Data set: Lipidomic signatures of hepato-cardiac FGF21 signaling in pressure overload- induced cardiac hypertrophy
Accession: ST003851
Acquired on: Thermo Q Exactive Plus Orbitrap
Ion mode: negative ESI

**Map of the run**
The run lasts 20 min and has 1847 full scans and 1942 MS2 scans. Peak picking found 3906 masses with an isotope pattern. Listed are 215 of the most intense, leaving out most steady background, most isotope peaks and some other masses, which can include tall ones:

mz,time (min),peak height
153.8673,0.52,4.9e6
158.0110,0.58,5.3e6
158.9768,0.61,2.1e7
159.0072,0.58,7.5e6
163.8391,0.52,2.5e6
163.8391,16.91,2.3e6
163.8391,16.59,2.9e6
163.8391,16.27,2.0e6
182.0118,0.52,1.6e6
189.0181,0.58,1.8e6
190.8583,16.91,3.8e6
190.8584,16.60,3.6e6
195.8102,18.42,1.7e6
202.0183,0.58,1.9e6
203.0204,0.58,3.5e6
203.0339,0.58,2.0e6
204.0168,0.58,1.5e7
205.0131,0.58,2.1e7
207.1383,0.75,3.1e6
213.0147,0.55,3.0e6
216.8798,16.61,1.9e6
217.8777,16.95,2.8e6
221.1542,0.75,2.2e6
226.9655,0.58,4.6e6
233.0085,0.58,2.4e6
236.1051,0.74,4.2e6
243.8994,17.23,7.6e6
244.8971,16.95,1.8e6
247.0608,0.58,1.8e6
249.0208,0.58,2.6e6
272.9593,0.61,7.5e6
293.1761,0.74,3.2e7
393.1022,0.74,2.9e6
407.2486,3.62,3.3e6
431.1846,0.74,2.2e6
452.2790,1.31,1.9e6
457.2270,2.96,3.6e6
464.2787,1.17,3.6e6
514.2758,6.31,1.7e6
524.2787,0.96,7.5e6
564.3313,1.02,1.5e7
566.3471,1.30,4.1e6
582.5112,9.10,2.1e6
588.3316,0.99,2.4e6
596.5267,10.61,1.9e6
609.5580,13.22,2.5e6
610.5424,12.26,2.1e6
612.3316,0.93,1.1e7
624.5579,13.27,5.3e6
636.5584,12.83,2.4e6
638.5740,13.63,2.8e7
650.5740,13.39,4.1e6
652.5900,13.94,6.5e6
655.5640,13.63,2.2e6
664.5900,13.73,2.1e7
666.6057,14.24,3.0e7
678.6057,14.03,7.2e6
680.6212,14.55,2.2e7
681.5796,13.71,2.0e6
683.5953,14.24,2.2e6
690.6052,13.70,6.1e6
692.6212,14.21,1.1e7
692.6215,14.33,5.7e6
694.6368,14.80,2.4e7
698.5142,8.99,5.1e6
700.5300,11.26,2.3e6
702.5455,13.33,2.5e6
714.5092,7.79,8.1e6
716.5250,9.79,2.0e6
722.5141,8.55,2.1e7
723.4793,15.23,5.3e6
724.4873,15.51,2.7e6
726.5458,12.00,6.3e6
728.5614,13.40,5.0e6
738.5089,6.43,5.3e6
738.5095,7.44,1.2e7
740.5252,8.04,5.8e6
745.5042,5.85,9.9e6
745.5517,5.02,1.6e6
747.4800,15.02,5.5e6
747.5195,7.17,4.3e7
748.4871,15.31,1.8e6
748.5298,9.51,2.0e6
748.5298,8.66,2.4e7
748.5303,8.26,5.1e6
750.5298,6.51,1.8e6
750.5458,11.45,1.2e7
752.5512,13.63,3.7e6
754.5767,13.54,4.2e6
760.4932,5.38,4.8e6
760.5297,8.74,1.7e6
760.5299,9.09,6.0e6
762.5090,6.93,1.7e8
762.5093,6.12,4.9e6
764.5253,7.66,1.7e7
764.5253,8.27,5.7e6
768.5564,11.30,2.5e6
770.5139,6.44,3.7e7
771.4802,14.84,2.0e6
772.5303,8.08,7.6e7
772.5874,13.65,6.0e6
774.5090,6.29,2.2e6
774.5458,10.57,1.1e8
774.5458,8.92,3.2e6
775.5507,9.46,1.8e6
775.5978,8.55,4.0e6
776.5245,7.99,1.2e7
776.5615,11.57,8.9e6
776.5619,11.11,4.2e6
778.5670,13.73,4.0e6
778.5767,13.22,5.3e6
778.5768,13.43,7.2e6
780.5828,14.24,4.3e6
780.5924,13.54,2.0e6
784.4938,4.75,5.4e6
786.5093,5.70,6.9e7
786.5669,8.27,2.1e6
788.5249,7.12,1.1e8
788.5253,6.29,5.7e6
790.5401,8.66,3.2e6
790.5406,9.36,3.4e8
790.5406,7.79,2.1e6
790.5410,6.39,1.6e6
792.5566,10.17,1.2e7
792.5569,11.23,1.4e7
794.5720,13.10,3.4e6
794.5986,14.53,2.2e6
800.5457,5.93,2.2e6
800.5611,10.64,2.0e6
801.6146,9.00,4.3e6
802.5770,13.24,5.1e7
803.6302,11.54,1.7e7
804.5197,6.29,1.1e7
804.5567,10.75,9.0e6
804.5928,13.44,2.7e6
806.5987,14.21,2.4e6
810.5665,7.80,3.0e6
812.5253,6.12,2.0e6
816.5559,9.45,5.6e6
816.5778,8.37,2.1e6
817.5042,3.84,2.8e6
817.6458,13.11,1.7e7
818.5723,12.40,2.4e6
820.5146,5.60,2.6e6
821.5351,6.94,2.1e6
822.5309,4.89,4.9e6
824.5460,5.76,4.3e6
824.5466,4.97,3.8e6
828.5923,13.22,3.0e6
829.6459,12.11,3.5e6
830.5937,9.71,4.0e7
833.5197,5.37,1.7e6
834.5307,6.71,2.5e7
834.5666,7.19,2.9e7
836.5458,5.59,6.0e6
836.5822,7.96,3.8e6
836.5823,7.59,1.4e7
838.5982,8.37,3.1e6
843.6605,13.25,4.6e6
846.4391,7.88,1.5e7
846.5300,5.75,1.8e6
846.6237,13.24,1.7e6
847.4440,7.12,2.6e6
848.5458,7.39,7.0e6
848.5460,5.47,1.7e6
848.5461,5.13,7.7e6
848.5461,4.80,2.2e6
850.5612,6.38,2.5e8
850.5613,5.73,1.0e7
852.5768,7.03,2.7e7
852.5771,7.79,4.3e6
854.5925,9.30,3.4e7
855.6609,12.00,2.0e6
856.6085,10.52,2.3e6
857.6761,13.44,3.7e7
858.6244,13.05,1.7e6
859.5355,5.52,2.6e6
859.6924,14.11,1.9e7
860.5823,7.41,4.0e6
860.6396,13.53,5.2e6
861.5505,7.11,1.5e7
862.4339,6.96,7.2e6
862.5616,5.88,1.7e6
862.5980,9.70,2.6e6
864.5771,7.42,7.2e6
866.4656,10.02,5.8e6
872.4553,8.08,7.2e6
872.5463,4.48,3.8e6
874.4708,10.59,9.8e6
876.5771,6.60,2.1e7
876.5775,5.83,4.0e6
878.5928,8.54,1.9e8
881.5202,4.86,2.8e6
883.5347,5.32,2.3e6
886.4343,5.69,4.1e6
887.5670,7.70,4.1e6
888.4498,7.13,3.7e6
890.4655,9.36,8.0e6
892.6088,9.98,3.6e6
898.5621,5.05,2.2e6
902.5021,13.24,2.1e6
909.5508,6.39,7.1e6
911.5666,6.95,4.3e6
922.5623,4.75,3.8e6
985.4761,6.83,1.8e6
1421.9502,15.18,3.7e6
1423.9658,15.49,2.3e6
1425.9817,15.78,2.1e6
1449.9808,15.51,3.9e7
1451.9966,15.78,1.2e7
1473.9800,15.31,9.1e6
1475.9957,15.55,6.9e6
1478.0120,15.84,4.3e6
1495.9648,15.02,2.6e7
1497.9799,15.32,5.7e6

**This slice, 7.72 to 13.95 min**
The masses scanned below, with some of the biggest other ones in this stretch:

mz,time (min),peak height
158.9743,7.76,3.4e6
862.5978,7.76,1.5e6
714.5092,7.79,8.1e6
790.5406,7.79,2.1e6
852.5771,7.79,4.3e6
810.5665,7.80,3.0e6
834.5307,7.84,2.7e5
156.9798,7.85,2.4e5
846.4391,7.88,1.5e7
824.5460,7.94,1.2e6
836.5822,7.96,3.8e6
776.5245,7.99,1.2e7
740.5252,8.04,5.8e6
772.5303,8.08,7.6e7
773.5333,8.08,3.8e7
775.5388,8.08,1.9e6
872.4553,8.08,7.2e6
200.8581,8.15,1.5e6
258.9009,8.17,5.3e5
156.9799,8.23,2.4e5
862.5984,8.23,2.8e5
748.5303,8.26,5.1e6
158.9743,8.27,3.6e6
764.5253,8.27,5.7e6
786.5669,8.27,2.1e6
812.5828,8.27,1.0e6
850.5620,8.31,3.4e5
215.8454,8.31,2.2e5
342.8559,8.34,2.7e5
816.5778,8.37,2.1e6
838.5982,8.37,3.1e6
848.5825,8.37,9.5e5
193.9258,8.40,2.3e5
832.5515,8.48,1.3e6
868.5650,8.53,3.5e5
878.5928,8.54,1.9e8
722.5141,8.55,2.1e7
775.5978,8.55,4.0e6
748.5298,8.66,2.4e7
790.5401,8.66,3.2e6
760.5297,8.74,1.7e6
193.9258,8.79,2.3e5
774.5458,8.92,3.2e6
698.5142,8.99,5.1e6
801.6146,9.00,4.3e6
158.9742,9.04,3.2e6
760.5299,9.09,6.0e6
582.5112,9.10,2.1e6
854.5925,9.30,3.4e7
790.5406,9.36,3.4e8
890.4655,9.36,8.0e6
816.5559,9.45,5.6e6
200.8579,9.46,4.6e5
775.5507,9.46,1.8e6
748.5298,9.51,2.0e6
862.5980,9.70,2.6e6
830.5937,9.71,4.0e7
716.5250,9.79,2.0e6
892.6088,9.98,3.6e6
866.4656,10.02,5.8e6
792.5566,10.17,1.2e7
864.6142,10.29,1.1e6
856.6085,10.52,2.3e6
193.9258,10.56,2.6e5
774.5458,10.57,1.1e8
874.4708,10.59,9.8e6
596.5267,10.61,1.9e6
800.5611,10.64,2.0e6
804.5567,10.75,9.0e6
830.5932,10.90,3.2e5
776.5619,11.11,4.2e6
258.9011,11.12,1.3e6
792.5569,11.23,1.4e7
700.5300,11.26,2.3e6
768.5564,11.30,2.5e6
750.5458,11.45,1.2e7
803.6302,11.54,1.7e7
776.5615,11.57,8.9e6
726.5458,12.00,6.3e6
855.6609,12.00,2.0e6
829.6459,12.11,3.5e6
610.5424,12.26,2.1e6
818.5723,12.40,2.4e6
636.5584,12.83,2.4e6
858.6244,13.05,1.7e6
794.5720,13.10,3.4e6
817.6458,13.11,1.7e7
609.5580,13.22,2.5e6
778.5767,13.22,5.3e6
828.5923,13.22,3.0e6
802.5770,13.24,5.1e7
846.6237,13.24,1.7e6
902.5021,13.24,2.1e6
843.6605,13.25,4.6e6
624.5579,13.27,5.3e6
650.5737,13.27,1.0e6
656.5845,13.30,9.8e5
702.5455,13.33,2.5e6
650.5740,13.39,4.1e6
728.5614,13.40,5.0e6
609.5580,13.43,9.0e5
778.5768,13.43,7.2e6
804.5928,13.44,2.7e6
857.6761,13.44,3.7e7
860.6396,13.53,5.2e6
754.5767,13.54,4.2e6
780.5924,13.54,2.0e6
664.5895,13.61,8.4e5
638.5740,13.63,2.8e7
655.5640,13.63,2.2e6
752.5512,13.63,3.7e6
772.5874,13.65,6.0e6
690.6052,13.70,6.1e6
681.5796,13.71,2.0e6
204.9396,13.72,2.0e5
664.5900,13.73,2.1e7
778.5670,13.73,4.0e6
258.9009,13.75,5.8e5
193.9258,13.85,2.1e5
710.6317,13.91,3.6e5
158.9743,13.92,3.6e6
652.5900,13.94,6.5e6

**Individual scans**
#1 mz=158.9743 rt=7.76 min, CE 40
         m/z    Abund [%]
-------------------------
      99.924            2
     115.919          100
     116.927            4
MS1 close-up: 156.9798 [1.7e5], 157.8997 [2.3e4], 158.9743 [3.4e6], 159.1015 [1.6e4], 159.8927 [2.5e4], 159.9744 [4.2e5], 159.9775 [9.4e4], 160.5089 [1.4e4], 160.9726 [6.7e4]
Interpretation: Reads as inorganic or metal-containing ion. Confidence 0.80.

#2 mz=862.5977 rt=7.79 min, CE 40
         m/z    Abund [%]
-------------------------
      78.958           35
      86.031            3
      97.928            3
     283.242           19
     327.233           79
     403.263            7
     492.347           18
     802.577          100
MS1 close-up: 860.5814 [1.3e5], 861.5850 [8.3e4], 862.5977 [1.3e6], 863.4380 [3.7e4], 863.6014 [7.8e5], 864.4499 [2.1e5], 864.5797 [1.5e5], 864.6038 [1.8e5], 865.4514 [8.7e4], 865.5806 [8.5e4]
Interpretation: Composition C49H85NO9P-; not identified further.

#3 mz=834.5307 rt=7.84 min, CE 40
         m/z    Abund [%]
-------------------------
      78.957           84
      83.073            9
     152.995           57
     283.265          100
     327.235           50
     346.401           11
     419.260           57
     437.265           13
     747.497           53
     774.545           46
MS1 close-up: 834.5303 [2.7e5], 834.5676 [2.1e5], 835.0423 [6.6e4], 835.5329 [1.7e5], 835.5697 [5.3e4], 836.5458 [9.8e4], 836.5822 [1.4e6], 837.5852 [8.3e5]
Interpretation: Composition C46H77NO10P-; not identified further. A better scan would help confirm this. Confidence 0.93.
Annotated peaks: 283.265: C18H35O2-; 419.260: C28H35O3-; 747.497: C43H72O8P- (C3H5NO2 lost)

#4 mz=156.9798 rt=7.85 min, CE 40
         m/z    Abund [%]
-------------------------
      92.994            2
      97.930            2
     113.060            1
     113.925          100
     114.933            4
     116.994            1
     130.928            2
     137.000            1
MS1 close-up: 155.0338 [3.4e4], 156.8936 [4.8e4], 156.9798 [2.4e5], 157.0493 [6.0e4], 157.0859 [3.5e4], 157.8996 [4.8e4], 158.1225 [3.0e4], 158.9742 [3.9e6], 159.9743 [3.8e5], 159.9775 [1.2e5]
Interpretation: Reads as inorganic or metal-containing ion. Confidence 0.80.

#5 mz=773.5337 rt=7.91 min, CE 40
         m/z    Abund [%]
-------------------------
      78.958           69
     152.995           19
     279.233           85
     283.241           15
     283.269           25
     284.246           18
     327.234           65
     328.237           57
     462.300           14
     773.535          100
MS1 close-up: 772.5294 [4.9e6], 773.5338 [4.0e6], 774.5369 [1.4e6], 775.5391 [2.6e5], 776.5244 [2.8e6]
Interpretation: [M-H]- of PE O-40:8, C45H76NO7P. What was isolated is the M+1 isotope of that ion. Confidence 0.93.

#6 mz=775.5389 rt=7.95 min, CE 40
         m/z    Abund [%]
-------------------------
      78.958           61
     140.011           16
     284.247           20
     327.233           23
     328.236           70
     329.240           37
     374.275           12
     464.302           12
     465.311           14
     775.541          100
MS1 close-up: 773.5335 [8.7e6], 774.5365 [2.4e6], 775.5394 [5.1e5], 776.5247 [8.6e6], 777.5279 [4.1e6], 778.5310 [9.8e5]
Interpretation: Ion formula probably C42H78O10P-. What was isolated is the M+2 isotope of that ion.

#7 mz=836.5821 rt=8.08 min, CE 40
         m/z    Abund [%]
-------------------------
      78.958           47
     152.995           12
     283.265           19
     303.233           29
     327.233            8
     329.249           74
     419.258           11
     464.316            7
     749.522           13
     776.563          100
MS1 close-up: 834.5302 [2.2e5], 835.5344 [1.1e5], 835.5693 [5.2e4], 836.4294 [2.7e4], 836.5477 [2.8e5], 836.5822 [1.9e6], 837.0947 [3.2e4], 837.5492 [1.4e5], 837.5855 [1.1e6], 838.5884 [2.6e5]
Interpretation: Composition C47H83NO9P-; not identified further.

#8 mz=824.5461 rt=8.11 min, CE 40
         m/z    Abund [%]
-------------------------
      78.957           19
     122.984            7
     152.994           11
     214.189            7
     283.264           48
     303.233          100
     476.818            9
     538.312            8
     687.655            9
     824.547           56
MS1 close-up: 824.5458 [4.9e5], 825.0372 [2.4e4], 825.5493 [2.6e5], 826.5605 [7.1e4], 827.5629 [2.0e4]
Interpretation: Probably PE 38:5, C43H76NO8P, as [M+CH3COO]-. This ion alone may not settle the call. Confidence 0.77.
Annotated peaks: 283.264: C18H35O2-; 303.233: C20H31O2-; 824.547: precursor

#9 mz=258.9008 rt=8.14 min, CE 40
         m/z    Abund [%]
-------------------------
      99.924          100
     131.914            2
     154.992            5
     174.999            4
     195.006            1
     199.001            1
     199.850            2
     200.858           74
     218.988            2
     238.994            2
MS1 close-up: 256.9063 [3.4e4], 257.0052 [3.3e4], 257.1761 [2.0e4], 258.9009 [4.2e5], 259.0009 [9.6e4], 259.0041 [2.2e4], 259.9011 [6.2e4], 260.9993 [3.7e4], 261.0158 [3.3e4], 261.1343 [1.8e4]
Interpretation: Reads as inorganic or metal-containing ion. Confidence 0.80.

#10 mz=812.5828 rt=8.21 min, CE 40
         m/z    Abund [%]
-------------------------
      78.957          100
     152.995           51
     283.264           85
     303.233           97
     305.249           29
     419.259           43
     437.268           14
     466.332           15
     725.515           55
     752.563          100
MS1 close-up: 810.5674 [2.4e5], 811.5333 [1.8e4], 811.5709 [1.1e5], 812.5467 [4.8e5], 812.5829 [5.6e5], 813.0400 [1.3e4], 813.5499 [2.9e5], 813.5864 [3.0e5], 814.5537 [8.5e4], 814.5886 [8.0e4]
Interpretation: Composition C45H83NO9P-; not identified further. Confidence 0.95.
Annotated peaks: 152.995: C3H6O5P-; 283.264: C18H35O2-; 303.233: C20H31O2-; 305.249: C20H33O2-; 419.259: C28H35O3-; 437.268: C21H42O7P-; 725.515: C44H72NO5P-•

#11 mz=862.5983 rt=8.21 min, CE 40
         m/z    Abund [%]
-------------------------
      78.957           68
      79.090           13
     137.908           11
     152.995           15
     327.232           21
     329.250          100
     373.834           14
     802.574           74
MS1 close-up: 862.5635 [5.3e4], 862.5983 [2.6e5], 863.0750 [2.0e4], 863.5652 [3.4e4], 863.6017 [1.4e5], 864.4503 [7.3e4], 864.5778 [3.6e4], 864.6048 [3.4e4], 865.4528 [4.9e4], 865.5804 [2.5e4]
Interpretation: Composition C49H85NO9P-; not identified further.

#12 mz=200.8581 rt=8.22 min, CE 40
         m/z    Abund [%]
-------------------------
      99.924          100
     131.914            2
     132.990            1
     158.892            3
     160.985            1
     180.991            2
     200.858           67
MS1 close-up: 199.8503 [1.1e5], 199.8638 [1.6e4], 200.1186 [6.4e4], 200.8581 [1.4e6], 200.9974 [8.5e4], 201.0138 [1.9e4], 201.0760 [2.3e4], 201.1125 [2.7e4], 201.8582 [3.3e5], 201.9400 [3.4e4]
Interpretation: Reads as inorganic or metal-containing ion. Confidence 0.80.

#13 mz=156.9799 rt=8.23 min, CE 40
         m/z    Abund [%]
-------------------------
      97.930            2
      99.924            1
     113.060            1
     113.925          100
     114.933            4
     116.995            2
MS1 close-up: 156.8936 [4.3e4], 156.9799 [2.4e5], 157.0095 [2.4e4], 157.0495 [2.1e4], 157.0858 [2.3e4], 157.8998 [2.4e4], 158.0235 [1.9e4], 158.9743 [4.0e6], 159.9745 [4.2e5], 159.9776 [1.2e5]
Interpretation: Reads as inorganic or metal-containing ion. Confidence 0.80.

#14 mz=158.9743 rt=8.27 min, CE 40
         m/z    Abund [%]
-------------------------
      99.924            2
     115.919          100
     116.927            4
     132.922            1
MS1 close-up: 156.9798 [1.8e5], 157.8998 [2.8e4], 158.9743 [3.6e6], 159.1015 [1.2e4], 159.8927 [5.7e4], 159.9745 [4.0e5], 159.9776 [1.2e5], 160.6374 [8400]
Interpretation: Reads as inorganic or metal-containing ion. Confidence 0.80.

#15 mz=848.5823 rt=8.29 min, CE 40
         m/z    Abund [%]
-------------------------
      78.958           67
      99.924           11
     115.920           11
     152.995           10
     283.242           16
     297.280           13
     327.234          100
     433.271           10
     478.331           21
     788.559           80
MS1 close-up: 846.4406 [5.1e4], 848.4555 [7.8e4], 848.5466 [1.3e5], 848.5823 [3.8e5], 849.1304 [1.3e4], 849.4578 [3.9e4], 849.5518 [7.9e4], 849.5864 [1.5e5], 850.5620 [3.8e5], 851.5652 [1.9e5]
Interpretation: Likely formula C47H82NO7P ([M+HCOO]-, ion C48H83NO9P-). Confidence 0.94.
Annotated peaks: 152.995: C3H6O5P-; 283.242: C21H31-; 297.280: C19H37O2-; 433.271: C22H42O6P-; 478.331: C31H44NO3-; 788.559: C46H79NO7P- (C2H4O2 lost)

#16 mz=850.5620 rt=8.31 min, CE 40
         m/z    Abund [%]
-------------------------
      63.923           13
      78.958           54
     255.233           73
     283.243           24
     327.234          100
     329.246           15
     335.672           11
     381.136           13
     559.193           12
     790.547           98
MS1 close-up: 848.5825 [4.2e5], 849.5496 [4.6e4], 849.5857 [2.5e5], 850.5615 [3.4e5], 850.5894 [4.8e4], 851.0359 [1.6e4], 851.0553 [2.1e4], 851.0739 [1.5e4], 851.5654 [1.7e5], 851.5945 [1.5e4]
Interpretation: Composition C47H81NO10P-; not identified further.

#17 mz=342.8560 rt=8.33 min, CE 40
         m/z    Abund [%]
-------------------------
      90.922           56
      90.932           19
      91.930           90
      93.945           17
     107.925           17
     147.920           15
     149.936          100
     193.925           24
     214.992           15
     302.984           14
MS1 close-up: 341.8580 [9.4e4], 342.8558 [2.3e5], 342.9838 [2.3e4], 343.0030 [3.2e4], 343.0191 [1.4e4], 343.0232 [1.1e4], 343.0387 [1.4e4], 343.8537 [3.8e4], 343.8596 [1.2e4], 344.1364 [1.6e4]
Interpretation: Reads as inorganic or metal-containing ion. Confidence 0.80.

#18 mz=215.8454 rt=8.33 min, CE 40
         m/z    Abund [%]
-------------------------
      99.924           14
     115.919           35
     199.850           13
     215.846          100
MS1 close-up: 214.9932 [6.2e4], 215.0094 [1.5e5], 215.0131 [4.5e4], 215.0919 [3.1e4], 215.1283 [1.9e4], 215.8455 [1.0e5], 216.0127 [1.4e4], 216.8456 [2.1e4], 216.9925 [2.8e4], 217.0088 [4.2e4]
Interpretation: Reads as inorganic or metal-containing ion. Confidence 0.80.

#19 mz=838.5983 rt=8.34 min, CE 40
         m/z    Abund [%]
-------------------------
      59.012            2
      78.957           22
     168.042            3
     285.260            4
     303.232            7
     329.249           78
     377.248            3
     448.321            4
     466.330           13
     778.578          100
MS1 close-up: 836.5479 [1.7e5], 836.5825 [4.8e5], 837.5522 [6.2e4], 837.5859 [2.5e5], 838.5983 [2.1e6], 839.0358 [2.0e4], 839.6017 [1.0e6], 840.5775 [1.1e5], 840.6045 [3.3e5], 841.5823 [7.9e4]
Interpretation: Composition C47H85NO9P-; not identified further.

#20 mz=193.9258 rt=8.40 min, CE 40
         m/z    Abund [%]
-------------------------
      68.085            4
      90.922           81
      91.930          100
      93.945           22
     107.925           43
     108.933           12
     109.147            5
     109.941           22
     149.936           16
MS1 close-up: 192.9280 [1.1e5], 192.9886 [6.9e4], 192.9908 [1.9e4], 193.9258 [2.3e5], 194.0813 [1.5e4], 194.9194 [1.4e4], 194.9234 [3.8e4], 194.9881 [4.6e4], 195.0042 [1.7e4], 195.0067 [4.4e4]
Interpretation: Reads as inorganic or metal-containing ion. Confidence 0.80.

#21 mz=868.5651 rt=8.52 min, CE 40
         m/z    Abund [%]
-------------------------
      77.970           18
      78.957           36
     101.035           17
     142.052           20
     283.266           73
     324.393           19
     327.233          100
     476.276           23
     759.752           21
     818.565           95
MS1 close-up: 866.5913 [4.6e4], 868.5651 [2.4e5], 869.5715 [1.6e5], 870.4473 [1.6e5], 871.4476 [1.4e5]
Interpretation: Ion formula probably C48H84ClNO8P-. A better scan would help confirm this.

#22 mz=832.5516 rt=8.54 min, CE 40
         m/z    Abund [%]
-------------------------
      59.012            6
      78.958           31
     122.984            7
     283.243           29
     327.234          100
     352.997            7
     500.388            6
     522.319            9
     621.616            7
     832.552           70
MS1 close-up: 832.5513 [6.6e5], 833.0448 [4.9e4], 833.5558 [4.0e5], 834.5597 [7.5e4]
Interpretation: Likely formula C47H80NO9P ([M-H]-, ion C47H79NO9P-). Confidence 0.81.
Annotated peaks: 122.984: C2H4O4P-; 283.243: C21H31-; 500.388: C28H55NO4P-; 522.319: C25H49NO8P-; 832.552: precursor
Candidates for C47H80NO9P [M-H]-, with the chance of each: CCC=CCC=CCC=CCC=CCC=CCC=CCCC(=O)OC(COC(=O)CCCCCCCCCCCCCCCCC)COP(=O)(O)OCC(N)C(C)=O: 0.13; CCC=CCC=CCC=CCC=CCC=CCC=CCCC(=O)OCC(COP(=O)(O)OCCNC(=O)CCCCCCCCCCCCCCCCC)OC(C)=O: 0.09; CCC=CCC=CCC=CCC=CCC=CCC=CCCC(=O)OCC(COP(=O)(O)OCCNC(=O)CCCCCCCCCCCCCCC)OC(=O)CCC: 0.04; CCC=CCC=CCC=CCC=CCC=CCC=CCCC(=O)OC(COC(C)=O)COP(=O)(O)OCCNC(=O)CCCCCCCCCCCCCCCCC: 0.04; CCC=CCC=CCC=CCC=CCC=CCC=CCCC(=O)OCC(COP(=O)(O)OCCNC(=O)CCCCCCCCCCC)OC(=O)CCCCCCC: 0.03; not listed: 0.67

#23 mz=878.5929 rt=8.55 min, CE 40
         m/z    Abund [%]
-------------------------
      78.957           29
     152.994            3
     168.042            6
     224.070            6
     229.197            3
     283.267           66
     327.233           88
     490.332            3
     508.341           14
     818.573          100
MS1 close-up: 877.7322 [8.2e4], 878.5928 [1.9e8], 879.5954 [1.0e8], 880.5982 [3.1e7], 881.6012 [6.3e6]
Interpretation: Composition C49H85NO10P-; not identified further.

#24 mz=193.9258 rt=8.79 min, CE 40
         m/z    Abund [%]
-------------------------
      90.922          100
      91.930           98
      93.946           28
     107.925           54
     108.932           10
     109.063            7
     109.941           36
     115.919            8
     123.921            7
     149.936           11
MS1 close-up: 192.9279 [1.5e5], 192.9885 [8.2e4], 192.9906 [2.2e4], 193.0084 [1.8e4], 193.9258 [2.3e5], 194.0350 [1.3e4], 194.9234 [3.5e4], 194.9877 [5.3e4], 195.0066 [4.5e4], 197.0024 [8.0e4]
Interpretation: Reads as inorganic or metal-containing ion. Confidence 0.80.

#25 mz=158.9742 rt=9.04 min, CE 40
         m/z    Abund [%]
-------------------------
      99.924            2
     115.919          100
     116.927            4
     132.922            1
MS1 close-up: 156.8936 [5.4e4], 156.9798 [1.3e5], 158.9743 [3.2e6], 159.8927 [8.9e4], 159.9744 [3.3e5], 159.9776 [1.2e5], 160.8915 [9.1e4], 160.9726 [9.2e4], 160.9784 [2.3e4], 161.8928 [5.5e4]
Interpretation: Reads as inorganic or metal-containing ion. Confidence 0.80.

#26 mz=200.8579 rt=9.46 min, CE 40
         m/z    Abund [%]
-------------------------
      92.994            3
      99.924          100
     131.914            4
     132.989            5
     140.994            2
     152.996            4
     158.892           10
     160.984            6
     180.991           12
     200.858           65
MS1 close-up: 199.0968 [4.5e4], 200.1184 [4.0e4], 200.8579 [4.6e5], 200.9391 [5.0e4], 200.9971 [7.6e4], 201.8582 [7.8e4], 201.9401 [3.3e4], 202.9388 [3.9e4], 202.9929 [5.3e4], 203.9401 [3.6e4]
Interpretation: Reads as inorganic or metal-containing ion. Confidence 0.80.

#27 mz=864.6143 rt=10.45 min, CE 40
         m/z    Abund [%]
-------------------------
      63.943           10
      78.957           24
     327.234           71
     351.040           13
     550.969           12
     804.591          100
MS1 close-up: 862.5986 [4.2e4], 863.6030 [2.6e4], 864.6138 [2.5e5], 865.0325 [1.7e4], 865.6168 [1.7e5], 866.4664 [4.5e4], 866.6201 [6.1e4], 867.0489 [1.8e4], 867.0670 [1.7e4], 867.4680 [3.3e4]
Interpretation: Likely formula C48H86NO7P ([M+HCOO]-, ion C49H87NO9P-). Confidence 0.85.
Annotated peaks: 804.591: C47H83NO7P- (C2H4O2 lost)

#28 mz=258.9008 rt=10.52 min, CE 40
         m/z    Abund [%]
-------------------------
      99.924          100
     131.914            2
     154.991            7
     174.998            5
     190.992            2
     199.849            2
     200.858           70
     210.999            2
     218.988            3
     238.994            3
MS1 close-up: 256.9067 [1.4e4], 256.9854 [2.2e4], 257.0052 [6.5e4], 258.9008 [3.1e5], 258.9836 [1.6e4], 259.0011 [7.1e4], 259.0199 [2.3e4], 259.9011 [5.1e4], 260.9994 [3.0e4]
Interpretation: Reads as inorganic or metal-containing ion. Confidence 0.80.

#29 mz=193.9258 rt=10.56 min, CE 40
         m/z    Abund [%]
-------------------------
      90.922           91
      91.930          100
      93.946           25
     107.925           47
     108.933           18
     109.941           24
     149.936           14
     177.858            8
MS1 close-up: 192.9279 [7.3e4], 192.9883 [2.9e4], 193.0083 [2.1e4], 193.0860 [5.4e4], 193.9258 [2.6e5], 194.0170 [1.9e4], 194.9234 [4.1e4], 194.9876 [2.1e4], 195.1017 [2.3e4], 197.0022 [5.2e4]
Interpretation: Reads as inorganic or metal-containing ion. Confidence 0.80.

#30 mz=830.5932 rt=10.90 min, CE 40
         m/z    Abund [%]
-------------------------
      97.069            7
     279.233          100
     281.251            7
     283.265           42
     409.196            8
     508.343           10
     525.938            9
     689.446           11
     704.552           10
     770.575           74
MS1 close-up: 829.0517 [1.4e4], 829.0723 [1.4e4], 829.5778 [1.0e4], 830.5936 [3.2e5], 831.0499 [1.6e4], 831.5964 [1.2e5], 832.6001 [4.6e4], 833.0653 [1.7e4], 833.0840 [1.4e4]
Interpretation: Likely formula C44H84NO8P ([M+HCOO]-, ion C45H85NO10P-). Confidence 0.98.
Annotated peaks: 279.233: C18H31O2-; 283.265: C18H35O2-

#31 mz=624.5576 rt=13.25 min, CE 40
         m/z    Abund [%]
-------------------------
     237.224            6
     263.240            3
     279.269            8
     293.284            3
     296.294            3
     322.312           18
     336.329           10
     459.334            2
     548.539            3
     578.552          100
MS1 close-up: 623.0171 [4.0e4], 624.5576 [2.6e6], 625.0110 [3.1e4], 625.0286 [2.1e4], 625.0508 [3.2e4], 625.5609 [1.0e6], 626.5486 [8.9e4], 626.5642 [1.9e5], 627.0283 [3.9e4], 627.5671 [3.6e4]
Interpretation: Composition C38H74NO5-; not identified further. Confidence 1.00. Class: Sphingolipids.
Annotated peaks: 279.269: C19H35O-; 322.312: C21H40NO-; 578.552: C37H72NO3- (CH2O2 lost)

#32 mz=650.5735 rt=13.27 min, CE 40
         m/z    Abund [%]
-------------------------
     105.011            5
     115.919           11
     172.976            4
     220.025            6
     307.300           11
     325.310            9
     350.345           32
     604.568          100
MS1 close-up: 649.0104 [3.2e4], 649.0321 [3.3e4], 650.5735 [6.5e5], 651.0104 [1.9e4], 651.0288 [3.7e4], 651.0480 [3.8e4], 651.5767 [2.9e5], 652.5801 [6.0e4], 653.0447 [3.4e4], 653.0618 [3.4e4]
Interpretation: Composition C40H76NO5-; not identified further. Confidence 1.00.
Annotated peaks: 307.300: C21H39O-; 325.310: C21H41O2-; 604.568: C39H74NO3- (CH2O2 lost)

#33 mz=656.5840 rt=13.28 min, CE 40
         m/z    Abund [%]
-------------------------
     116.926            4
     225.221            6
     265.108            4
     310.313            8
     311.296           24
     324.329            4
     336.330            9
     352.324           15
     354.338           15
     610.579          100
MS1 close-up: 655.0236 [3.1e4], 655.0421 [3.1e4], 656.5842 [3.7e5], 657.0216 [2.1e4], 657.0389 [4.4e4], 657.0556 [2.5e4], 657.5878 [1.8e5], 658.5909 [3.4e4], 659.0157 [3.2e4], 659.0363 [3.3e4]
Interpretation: Composition C39H78NO6-; not identified further. Confidence 1.00.
Annotated peaks: 311.296: C20H39O2-; 610.579: C38H76NO4- (CH2O2 lost)

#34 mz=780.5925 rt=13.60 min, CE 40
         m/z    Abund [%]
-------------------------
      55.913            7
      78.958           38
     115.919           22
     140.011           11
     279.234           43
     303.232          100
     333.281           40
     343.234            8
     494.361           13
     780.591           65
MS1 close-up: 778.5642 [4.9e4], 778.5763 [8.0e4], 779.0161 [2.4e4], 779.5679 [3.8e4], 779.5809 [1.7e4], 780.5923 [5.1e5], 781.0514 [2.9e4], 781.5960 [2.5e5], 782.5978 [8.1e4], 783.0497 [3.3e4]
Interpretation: [M-H]- of PE O-40:4, C45H84NO7P. Confidence 0.98.
Annotated peaks: 140.011: C2H7NO4P-; 303.232: C20H31O2-; 494.361: C25H53NO6P-; 780.591: precursor

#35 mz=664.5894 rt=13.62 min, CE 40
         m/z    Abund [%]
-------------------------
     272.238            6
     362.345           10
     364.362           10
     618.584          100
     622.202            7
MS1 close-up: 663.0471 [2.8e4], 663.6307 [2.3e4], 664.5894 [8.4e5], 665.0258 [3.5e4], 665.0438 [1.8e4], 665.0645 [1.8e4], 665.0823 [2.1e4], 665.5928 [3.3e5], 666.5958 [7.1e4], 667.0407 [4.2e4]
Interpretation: Composition C41H78NO5-; not identified further. Confidence 0.99. Class: Sphingolipids.
Annotated peaks: 272.238: C19H30N-; 618.584: C40H76NO3- (CH2O2 lost)

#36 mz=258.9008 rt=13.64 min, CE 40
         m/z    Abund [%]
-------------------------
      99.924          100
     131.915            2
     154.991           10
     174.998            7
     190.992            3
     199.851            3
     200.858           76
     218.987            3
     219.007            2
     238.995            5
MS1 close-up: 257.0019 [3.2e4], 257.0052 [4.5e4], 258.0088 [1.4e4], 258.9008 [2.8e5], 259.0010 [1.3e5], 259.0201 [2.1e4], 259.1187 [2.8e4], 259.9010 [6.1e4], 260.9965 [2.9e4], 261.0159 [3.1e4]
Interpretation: Reads as inorganic or metal-containing ion. Confidence 0.80.

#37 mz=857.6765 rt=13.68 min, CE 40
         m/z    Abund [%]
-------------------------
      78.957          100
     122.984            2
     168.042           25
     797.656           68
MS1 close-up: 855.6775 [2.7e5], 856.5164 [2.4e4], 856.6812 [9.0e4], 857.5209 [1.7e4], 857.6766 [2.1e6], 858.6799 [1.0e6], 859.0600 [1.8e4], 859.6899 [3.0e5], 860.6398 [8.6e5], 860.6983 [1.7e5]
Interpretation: Composition C48H94N2O8P-; not identified further. Much of the strong signal is not assigned to this ion.

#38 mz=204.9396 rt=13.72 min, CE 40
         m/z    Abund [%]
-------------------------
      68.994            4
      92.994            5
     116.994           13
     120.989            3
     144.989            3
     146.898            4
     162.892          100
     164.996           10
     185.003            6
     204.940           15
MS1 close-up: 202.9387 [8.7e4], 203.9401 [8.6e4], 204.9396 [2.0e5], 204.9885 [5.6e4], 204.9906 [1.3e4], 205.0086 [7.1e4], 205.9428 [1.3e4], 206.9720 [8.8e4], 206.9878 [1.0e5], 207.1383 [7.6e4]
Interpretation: Reads as inorganic or metal-containing ion. Confidence 0.80.

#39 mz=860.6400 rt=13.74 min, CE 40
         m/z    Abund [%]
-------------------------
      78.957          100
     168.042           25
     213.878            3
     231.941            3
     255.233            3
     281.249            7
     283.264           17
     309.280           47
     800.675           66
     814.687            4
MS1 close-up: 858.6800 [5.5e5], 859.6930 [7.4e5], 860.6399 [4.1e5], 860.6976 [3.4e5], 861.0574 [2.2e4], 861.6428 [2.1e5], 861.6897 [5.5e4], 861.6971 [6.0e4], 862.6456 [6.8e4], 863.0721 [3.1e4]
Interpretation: Composition C47H91NO10P-; not identified further. Much of the strong signal is not assigned to this ion.

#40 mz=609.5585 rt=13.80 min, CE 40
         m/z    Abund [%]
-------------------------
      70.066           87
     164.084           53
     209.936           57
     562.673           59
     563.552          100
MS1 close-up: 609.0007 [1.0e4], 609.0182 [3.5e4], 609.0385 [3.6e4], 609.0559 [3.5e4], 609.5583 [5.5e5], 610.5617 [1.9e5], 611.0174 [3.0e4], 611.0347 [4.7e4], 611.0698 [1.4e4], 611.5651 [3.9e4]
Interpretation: Ion formula probably C37H73N2O4-. Confidence 0.78. Class: Fatty Acyls.
Annotated peaks: 70.066: C4H8N-; 164.084: C10H12O2-•; 563.552: C36H71N2O2- (CH2O2 lost)

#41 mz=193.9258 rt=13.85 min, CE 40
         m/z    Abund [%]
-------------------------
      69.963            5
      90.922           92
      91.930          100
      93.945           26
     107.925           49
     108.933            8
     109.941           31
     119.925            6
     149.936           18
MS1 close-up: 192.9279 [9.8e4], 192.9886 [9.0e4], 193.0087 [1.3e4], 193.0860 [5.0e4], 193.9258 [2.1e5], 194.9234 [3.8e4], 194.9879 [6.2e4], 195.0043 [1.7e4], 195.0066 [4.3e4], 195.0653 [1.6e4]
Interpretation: Reads as inorganic or metal-containing ion. Confidence 0.80.

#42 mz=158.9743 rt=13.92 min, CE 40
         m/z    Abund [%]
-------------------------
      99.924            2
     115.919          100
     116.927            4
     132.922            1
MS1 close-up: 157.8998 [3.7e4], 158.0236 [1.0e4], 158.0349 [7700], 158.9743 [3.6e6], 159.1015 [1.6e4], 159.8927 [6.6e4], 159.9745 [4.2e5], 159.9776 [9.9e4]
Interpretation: Reads as inorganic or metal-containing ion. Confidence 0.80.

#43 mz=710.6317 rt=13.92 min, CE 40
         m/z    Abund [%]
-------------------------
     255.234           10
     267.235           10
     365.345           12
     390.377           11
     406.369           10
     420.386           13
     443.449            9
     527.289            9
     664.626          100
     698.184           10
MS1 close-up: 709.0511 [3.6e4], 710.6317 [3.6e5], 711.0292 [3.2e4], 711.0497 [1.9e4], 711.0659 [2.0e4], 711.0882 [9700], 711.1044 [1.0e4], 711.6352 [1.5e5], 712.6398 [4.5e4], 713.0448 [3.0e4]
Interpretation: Composition C43H84NO6-; not identified further. Confidence 0.98. Class: Sphingolipids.
Annotated peaks: 406.369: C26H48NO2-; 664.626: C42H82NO4- (CH2O2 lost)

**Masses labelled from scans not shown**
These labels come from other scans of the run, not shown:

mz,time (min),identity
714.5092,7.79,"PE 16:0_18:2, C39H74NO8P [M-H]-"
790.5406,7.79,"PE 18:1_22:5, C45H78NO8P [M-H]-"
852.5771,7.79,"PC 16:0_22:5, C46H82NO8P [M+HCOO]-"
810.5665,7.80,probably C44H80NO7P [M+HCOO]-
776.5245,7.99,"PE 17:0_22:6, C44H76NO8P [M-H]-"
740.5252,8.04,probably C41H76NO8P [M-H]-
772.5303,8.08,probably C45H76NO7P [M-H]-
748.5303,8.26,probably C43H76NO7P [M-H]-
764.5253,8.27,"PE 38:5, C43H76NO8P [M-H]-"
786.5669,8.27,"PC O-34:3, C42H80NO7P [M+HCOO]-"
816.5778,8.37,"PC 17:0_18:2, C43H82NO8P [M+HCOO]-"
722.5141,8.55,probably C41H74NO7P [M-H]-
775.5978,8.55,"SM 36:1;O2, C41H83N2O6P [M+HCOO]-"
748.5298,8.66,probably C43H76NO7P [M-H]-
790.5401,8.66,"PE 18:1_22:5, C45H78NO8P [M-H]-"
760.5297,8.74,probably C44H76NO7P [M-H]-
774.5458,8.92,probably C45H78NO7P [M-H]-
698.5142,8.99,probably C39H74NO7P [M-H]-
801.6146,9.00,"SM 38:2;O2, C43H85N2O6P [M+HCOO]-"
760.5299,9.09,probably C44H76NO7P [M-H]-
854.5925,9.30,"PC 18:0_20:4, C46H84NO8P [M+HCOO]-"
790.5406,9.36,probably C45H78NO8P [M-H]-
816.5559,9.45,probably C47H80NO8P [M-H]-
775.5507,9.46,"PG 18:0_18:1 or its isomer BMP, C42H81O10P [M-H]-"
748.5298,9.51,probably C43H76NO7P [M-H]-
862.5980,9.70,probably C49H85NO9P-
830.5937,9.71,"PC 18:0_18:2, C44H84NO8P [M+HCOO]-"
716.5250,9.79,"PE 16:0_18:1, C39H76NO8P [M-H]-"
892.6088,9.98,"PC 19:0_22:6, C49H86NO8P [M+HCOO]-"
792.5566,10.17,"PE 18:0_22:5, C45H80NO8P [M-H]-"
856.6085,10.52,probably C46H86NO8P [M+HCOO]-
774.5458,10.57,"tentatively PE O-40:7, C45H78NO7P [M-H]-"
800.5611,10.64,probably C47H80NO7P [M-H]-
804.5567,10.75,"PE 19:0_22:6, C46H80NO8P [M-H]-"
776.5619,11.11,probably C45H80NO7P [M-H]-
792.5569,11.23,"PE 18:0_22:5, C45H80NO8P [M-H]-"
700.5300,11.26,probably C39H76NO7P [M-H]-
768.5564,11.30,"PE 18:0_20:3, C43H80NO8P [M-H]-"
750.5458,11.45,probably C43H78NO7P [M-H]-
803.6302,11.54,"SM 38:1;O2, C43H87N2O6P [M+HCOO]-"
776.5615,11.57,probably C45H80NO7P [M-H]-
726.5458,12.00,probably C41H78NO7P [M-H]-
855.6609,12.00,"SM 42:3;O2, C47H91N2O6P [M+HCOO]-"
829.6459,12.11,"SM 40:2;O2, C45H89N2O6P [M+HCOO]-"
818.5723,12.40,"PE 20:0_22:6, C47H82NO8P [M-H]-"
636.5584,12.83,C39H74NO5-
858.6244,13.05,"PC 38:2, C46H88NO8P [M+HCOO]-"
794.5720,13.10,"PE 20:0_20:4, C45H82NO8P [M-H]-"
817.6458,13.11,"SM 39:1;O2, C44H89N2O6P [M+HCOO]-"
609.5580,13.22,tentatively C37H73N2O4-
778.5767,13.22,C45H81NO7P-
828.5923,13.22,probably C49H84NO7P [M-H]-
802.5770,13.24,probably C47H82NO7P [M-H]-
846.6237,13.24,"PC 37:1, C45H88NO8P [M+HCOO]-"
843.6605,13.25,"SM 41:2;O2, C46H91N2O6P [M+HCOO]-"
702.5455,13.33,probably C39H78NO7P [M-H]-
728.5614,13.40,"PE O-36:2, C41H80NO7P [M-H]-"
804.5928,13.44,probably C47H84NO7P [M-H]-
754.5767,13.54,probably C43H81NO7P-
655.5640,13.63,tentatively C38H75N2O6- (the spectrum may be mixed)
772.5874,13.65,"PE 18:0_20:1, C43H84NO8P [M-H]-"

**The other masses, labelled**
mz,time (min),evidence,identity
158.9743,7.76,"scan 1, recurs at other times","probably an inorganic or metal-containing ion (perhaps background, or a peak's tail)"
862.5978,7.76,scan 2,probably C49H85NO9P-
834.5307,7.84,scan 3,probably C46H77NO10P-
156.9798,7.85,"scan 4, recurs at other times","probably an inorganic or metal-containing ion (perhaps background, or a peak's tail)"
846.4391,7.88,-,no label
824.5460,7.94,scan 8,"likely PE 38:5, C43H76NO8P [M+CH3COO]-"
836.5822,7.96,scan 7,probably C47H83NO9P-
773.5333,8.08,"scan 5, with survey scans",probably an isotope peak of 772.5303
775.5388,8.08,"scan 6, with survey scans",probably an isotope peak of 772.5303
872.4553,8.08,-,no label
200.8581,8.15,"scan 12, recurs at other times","probably an inorganic or metal-containing ion (perhaps background, or a peak's tail)"
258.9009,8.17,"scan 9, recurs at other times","probably an inorganic or metal-containing ion (perhaps background, or a peak's tail)"
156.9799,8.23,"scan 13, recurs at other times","probably an inorganic or metal-containing ion (perhaps background, or a peak's tail)"
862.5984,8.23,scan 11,probably C49H85NO9P-
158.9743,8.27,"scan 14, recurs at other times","probably an inorganic or metal-containing ion (perhaps background, or a peak's tail)"
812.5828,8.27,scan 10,C45H83NO9P-
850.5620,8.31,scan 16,probably C47H81NO10P-
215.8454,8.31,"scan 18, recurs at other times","probably an inorganic or metal-containing ion (perhaps background, or a peak's tail)"
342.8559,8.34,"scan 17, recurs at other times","probably an inorganic or metal-containing ion (perhaps background, or a peak's tail)"
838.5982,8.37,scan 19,probably C47H85NO9P-
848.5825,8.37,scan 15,probably C47H82NO7P [M+HCOO]-
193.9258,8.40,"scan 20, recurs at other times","probably an inorganic or metal-containing ion (perhaps background, or a peak's tail)"
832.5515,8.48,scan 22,probably C47H80NO9P [M-H]-
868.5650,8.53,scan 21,tentatively C48H84ClNO8P-
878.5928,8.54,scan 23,probably C49H85NO10P-
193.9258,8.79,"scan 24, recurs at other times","probably an inorganic or metal-containing ion (perhaps background, or a peak's tail)"
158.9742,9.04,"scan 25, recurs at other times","probably an inorganic or metal-containing ion (perhaps background, or a peak's tail)"
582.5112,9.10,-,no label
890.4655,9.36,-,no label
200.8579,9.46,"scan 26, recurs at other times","probably an inorganic or metal-containing ion (perhaps background, or a peak's tail)"
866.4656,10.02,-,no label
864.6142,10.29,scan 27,probably C48H86NO7P [M+HCOO]-
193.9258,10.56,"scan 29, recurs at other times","probably an inorganic or metal-containing ion (perhaps background, or a peak's tail)"
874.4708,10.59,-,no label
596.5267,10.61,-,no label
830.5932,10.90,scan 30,probably C44H84NO8P [M+HCOO]-
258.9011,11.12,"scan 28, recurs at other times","probably an inorganic or metal-containing ion (perhaps background, or a peak's tail)"
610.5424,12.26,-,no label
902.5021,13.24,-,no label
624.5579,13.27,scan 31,C38H74NO5-
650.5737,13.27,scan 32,C40H76NO5-
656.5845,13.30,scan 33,C39H78NO6-
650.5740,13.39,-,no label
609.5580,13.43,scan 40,tentatively C37H73N2O4-
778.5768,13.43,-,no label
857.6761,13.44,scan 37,probably C48H94N2O8P- (the spectrum may be mixed)
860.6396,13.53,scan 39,probably C47H91NO10P- (the spectrum may be mixed)
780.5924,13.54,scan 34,"PE O-40:4, C45H84NO7P [M-H]-"
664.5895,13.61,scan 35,C41H78NO5-
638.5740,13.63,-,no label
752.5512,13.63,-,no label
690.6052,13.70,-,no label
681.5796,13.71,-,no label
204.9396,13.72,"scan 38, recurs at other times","probably an inorganic or metal-containing ion (perhaps background, or a peak's tail)"
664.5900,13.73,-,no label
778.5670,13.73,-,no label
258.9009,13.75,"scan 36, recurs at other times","probably an inorganic or metal-containing ion (perhaps background, or a peak's tail)"
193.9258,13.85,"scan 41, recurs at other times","probably an inorganic or metal-containing ion (perhaps background, or a peak's tail)"
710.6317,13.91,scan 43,C43H84NO6-
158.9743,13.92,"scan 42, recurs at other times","probably an inorganic or metal-containing ion (perhaps background, or a peak's tail)"
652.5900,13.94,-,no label